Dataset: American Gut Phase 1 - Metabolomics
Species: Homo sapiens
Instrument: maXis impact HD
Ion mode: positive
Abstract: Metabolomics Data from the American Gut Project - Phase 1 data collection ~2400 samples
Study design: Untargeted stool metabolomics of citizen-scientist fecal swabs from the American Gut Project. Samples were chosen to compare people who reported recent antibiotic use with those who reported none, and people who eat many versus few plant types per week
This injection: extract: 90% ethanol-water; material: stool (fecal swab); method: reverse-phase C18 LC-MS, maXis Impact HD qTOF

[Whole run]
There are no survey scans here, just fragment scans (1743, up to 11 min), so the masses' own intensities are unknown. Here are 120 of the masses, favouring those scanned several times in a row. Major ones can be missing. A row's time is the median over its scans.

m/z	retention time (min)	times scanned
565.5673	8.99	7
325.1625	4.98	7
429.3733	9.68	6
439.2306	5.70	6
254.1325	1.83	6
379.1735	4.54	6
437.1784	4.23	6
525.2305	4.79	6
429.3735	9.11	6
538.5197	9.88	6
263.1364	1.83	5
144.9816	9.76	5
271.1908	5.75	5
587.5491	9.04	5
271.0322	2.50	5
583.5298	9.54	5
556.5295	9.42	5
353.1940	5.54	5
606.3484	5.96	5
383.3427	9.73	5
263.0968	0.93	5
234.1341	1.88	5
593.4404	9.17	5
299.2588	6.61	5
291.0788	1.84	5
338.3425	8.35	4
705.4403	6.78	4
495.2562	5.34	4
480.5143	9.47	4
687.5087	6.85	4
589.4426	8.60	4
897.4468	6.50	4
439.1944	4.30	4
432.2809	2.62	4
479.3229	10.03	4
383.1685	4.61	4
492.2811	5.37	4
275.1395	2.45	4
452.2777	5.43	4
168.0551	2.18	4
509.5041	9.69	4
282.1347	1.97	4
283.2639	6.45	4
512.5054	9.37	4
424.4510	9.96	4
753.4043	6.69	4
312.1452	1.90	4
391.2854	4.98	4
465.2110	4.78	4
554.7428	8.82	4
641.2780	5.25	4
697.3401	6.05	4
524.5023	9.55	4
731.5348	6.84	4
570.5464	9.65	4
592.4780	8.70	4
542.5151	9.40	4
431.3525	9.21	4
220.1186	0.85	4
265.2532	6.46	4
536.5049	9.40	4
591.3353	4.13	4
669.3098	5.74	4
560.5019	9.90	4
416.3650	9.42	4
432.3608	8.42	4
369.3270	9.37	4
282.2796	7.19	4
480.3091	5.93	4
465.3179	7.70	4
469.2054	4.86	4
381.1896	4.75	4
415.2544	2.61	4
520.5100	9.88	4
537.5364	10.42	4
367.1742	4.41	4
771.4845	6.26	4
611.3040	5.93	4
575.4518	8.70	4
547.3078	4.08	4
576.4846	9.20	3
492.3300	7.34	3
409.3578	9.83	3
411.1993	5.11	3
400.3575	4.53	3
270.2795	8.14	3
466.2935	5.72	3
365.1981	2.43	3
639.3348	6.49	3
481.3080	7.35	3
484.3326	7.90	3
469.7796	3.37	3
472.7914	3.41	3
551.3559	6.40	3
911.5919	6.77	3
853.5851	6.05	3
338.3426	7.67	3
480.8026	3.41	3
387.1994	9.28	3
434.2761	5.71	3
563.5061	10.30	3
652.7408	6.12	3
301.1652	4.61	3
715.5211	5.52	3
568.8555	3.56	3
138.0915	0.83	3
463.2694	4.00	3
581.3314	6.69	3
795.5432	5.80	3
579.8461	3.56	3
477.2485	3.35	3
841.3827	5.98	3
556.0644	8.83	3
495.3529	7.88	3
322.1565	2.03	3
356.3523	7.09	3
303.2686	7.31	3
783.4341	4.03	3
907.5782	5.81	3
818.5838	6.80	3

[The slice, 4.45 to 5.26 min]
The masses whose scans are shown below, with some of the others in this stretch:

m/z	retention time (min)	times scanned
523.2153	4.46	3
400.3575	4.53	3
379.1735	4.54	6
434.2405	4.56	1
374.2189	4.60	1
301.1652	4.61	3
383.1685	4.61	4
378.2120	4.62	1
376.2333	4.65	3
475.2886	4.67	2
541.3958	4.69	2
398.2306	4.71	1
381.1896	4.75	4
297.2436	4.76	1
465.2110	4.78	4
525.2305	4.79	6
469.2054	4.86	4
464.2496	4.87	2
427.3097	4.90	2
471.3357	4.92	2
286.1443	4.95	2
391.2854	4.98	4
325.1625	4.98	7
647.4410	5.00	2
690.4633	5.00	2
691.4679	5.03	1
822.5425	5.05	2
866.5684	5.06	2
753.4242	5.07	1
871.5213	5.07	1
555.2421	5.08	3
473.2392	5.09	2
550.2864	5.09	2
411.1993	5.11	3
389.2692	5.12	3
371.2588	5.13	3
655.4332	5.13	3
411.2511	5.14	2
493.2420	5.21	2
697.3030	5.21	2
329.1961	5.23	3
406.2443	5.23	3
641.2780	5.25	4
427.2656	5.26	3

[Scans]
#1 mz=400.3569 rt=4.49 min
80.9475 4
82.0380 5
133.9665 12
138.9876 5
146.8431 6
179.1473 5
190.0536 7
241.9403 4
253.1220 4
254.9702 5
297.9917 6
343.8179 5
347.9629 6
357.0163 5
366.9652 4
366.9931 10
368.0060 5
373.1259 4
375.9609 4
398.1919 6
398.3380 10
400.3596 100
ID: Composition C27H46NO+; not identified further. This scan alone may not settle the call.

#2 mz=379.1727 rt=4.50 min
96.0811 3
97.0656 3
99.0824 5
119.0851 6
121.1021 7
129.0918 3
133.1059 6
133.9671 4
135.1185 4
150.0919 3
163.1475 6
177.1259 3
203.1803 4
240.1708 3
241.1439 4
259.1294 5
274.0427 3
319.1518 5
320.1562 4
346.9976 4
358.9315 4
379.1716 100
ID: Composition C18H28NaO7+; not identified further. This scan alone may not settle the call.

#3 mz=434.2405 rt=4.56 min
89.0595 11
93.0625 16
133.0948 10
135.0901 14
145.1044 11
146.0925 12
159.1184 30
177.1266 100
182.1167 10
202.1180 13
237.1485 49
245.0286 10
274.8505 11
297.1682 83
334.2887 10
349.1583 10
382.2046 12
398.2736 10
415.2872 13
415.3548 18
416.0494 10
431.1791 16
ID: C20H36NO9+; most likely C20H32O9 as [M+NH4]+. No structure assigned. This scan alone may not settle the call. Estimated probability 0.73.
Assigned peaks: 297.1682 C16H25O5+ | 237.1485 C14H21O3+ | 182.1167 C10H16NO2+ | 177.1266 C12H17O+ | 89.0595 C4H9O2+

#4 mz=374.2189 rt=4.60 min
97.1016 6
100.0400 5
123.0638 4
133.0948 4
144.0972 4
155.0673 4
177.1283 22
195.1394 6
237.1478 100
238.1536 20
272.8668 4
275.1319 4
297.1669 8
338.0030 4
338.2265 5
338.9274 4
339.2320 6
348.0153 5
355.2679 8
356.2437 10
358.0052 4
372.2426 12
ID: Composition C18H32NO7+; not identified further. This scan alone may not settle the call. Estimated probability 0.92.
Assigned peaks: 237.1478 C14H21O3+ | 177.1283 C12H17O+ | 97.1016 C7H13+

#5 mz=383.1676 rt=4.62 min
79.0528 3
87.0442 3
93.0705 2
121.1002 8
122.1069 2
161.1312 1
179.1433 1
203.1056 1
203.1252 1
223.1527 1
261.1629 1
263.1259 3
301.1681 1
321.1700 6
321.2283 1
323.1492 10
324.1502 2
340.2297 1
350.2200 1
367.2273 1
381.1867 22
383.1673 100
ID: Ion formula probably C17H28NaO8+. This scan alone may not settle the call.

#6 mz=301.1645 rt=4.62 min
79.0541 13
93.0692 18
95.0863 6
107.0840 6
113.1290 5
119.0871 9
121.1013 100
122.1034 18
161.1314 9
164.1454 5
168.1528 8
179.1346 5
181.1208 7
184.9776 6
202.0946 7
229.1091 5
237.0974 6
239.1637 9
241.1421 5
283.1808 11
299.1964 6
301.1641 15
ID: C15H25O6+; most likely C15H24O6 as [M+H]+. No structure assigned. Estimated probability 0.73.
Assigned peaks: 301.1641 precursor | 239.1637 C14H23O3+ loss of CH2O3 | 121.1013 C9H13+ | 95.0863 C7H11+ | 93.0692 C7H9+ | 79.0541 C6H7+

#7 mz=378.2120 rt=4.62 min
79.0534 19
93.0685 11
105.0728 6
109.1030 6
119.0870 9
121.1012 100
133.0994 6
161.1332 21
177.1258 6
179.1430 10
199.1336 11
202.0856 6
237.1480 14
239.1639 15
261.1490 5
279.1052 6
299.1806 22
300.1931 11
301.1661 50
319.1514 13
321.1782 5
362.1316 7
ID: Composition C17H32NO8+; not identified further. This scan alone may not settle the call. Estimated probability 0.94.
Assigned peaks: 261.1490 C16H21O3+ | 239.1639 C14H23O3+ | 237.1480 C14H21O3+ | 202.0856 C12H12NO2+ | 199.1336 C11H19O3+ | 179.1430 C12H19O+ | 161.1332 C12H17+ | 121.1012 C9H13+ | 79.0534 C6H7+

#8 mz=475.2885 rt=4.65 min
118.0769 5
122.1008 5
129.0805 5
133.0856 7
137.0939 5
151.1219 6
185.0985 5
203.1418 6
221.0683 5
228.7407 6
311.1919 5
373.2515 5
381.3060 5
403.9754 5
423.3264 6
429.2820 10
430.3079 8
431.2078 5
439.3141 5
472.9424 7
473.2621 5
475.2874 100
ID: Ion formula probably C28H43O4S+.

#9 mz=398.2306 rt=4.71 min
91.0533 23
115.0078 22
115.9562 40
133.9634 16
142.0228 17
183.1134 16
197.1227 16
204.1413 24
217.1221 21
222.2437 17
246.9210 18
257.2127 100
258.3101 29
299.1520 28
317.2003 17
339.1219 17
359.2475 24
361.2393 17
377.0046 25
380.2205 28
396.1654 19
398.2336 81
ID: LPE 12:0, C17H36NO7P, [M+H]+; lysophosphatidylethanolamine by its class-specific fragments.
Assigned peaks: 398.2336 precursor | 380.2205 C17H35NO6P+ loss of H2O | 217.1221 C14H17O2+ | 183.1134 C7H20O3P+ | 133.9634 C2HNO4P+ | 91.0533 C7H7+

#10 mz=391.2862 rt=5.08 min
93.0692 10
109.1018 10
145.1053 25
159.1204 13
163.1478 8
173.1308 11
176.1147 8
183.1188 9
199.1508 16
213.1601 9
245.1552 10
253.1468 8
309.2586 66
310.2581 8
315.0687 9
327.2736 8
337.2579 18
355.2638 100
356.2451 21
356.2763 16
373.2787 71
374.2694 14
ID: Composition C24H39O4+; not identified further.

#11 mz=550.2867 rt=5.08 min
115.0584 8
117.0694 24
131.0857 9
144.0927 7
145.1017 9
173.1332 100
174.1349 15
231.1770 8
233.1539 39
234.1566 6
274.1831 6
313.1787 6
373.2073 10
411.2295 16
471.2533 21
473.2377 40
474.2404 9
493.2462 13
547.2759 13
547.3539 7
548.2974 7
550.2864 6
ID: Ion formula probably C25H44NO12+. This scan alone may not settle the call. Estimated probability 0.87.
Assigned peaks: 550.2864 precursor | 473.2377 C23H37O10+ loss of C2H7NO2 | 373.2073 C15H33O10+ | 233.1539 C15H21O2+ | 173.1332 C13H17+ | 145.1017 C11H13+ | 131.0857 C10H11+ | 117.0694 C9H9+

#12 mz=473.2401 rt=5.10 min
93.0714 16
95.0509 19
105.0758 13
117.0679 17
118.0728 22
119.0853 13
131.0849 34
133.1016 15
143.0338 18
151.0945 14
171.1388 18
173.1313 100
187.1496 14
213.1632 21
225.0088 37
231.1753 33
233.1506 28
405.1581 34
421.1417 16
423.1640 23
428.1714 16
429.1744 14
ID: Ion formula probably C23H37O10+. This scan alone may not settle the call.

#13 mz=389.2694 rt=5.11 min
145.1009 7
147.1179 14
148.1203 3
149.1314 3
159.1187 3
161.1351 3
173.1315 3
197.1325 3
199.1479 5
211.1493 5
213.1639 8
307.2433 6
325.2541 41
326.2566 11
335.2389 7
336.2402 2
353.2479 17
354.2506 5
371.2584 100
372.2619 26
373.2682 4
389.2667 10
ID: Tentatively 3,12-Diketocholanic acid, CC(CCC(=O)O)C1CCC2C3CCC4CC(=O)CCC4(C)C3CC(=O)C12C or a related isomer (C24H36O4, [M+H]+). Estimated probability 0.51.
Assigned peaks: 389.2667 precursor | 371.2584 C24H35O3+ loss of H2O | 353.2479 C24H33O2+ loss of 2 H2O | 213.1639 C16H21+ | 199.1479 C15H19+ | 145.1009 C11H13+
Chance of each structure for C24H36O4 [M+H]+: 3,12-Diketocholanic acid, CC(CCC(=O)O)C1CCC2C3CCC4CC(=O)CCC4(C)C3CC(=O)C12C (0.32) | 7,12-Dioxo-5beta-cholan-24-oic acid, CC(CCC(=O)O)C1CCC2C3C(=O)CC4CCCCC4(C)C3CC(=O)C12C (0.05) | not listed (0.63)

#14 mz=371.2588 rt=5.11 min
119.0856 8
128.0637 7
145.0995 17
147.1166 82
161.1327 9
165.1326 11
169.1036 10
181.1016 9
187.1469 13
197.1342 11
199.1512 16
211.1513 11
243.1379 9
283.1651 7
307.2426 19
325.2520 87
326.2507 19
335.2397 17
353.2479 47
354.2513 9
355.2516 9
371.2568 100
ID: Comes out with scan 13, and together they fit one molecule, C24H36O4, as [M+H]+ there and [M+H-H2O]+ here. The ion is then C24H35O3+.
Assigned peaks: 371.2568 precursor | 353.2479 C24H33O2+ loss of H2O | 325.2520 C23H33O+ loss of CH2O2 | 307.2426 C23H31+ loss of CH2O2 + H2O | 243.1379 C16H19O2+ | 181.1016 C14H13+ | 161.1327 C12H17+ | 147.1166 C11H15+ | 119.0856 C9H11+

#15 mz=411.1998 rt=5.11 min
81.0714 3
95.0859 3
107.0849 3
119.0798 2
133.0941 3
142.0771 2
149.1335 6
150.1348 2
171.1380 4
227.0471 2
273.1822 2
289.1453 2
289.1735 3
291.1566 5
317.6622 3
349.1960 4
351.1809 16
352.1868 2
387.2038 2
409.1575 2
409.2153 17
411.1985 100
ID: Ion formula probably C19H32NaO8+.

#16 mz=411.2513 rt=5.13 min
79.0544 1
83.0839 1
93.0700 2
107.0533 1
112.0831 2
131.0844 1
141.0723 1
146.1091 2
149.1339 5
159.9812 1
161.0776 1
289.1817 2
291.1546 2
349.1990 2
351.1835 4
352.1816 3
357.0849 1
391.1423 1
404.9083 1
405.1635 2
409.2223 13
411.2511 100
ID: Comes out with scan 13, and the two masses fit one molecule, C24H36O4, as [M+H]+ there and [M+Na]+ here. The ion is then C24H36NaO4+.

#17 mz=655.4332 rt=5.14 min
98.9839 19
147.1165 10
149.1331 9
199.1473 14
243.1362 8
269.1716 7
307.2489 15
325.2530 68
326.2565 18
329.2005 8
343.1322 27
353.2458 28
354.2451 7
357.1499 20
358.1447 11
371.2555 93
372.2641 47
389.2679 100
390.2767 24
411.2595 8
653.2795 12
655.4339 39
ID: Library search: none. Formula candidates: C38H59N2O7+ 0.14. Fragments with one fitting formula: 149.1331 C11H17+, 147.1165 C11H15+.

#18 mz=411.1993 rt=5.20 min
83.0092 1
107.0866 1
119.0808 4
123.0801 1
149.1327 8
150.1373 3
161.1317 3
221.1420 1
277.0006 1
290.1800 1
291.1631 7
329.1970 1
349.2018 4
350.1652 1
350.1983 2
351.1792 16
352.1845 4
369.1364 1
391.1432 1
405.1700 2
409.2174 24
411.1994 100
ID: Composition C19H32NaO8+; not identified further. This scan alone may not settle the call.

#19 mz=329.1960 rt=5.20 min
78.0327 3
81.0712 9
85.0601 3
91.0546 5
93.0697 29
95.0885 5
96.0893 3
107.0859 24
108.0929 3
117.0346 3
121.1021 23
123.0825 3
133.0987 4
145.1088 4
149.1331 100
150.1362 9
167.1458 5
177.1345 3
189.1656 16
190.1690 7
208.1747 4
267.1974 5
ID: C17H29O6+; most likely C17H28O6 as [M+H]+. No structure assigned. This scan alone may not settle the call. Estimated probability 0.88.
Assigned peaks: 149.1331 C11H17+ | 121.1021 C9H13+ | 107.0859 C8H11+ | 93.0697 C7H9+ | 91.0546 C7H7+

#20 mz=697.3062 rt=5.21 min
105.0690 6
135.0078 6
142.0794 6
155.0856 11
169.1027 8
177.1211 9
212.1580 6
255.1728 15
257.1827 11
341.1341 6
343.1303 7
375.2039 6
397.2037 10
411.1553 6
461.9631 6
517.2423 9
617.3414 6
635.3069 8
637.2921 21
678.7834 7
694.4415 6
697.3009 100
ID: Ion formula probably C32H50NaO15+. This scan alone may not settle the call.

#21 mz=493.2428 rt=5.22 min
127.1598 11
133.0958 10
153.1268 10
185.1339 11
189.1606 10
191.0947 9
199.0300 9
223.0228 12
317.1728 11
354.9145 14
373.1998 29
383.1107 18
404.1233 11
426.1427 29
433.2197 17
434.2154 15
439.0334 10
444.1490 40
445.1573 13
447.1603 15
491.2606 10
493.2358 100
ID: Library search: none. No confident formula. Precursor loses C2H4O2 to 433.2197.

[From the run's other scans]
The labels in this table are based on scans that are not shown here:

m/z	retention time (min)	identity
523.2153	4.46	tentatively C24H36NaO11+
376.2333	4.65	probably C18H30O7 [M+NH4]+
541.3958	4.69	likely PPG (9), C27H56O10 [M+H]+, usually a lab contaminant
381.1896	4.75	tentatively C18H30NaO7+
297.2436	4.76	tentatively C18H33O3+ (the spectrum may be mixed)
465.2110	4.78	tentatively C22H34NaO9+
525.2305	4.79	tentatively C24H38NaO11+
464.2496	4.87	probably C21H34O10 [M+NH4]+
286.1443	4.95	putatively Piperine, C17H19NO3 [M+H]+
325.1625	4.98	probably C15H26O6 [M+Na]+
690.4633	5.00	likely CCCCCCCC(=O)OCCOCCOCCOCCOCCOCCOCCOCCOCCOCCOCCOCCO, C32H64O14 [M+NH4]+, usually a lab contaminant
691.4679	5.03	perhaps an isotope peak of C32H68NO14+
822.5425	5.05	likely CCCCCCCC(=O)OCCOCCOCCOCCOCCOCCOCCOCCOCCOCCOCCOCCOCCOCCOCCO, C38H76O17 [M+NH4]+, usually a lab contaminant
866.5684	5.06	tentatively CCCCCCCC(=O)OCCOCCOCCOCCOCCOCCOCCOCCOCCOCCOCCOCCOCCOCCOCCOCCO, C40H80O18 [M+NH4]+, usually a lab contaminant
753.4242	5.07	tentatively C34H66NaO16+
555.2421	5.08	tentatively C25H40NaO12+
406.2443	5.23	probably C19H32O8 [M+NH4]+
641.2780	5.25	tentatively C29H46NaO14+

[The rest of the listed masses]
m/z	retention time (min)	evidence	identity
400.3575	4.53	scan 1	probably C27H46NO+
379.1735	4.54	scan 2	probably C18H28NaO7+
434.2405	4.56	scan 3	probably C20H32O9 [M+NH4]+
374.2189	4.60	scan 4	probably C18H32NO7+
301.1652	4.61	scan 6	probably C15H24O6 [M+H]+
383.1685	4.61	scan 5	tentatively C17H28NaO8+
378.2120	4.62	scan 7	probably C17H32NO8+
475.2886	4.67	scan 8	tentatively C28H43O4S+
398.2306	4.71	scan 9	LPE 12:0, C17H36NO7P [M+H]+
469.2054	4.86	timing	probably [M+Na]+ of the molecule that gives 464.2496 (C21H34O10)
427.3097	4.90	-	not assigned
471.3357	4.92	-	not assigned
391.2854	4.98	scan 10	probably C24H39O4+
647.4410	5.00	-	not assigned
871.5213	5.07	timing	probably [M+Na]+ of the molecule that gives 866.5684 (C40H80O18), usually a lab contaminant
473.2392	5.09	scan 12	tentatively C23H37O10+
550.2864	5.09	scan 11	tentatively C25H44NO12+
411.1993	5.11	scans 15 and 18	tentatively C19H32NaO8+
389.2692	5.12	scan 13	tentatively 3,12-Diketocholanic acid or an isomer, C24H36O4 [M+H]+
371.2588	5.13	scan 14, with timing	probably [M+H-H2O]+ of the molecule that gives 389.2692 (tentatively 3,12-Diketocholanic acid or an isomer)
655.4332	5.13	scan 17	not assigned
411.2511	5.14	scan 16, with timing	probably [M+Na]+ of the molecule that gives 389.2692 (tentatively 3,12-Diketocholanic acid or an isomer)
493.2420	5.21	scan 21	not assigned
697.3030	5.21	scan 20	tentatively C32H50NaO15+
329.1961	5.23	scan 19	probably C17H28O6 [M+H]+
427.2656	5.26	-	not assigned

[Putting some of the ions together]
- At 4.87 min, 2 masses probably come from one molecule, C21H34O10: 464.2496 [M+NH4]+ and 469.2054 [M+Na]+.
- At 5.06 min, 2 masses probably come from one molecule, tentatively CCCCCCCC(=O)OCCOCCOCCOCCOCCOCCOCCOCCOCCOCCOCCOCCOCCOCCOCCOCCO (C40H80O18), usually a lab contaminant: 866.5684 [M+NH4]+ and 871.5213 [M+Na]+.
- At 5.12 min, 3 masses probably come from one molecule, tentatively 3,12-Diketocholanic acid or an isomer (C24H36O4): 389.2692 [M+H]+, 411.2511 [M+Na]+ and 371.2588 [M+H-H2O]+.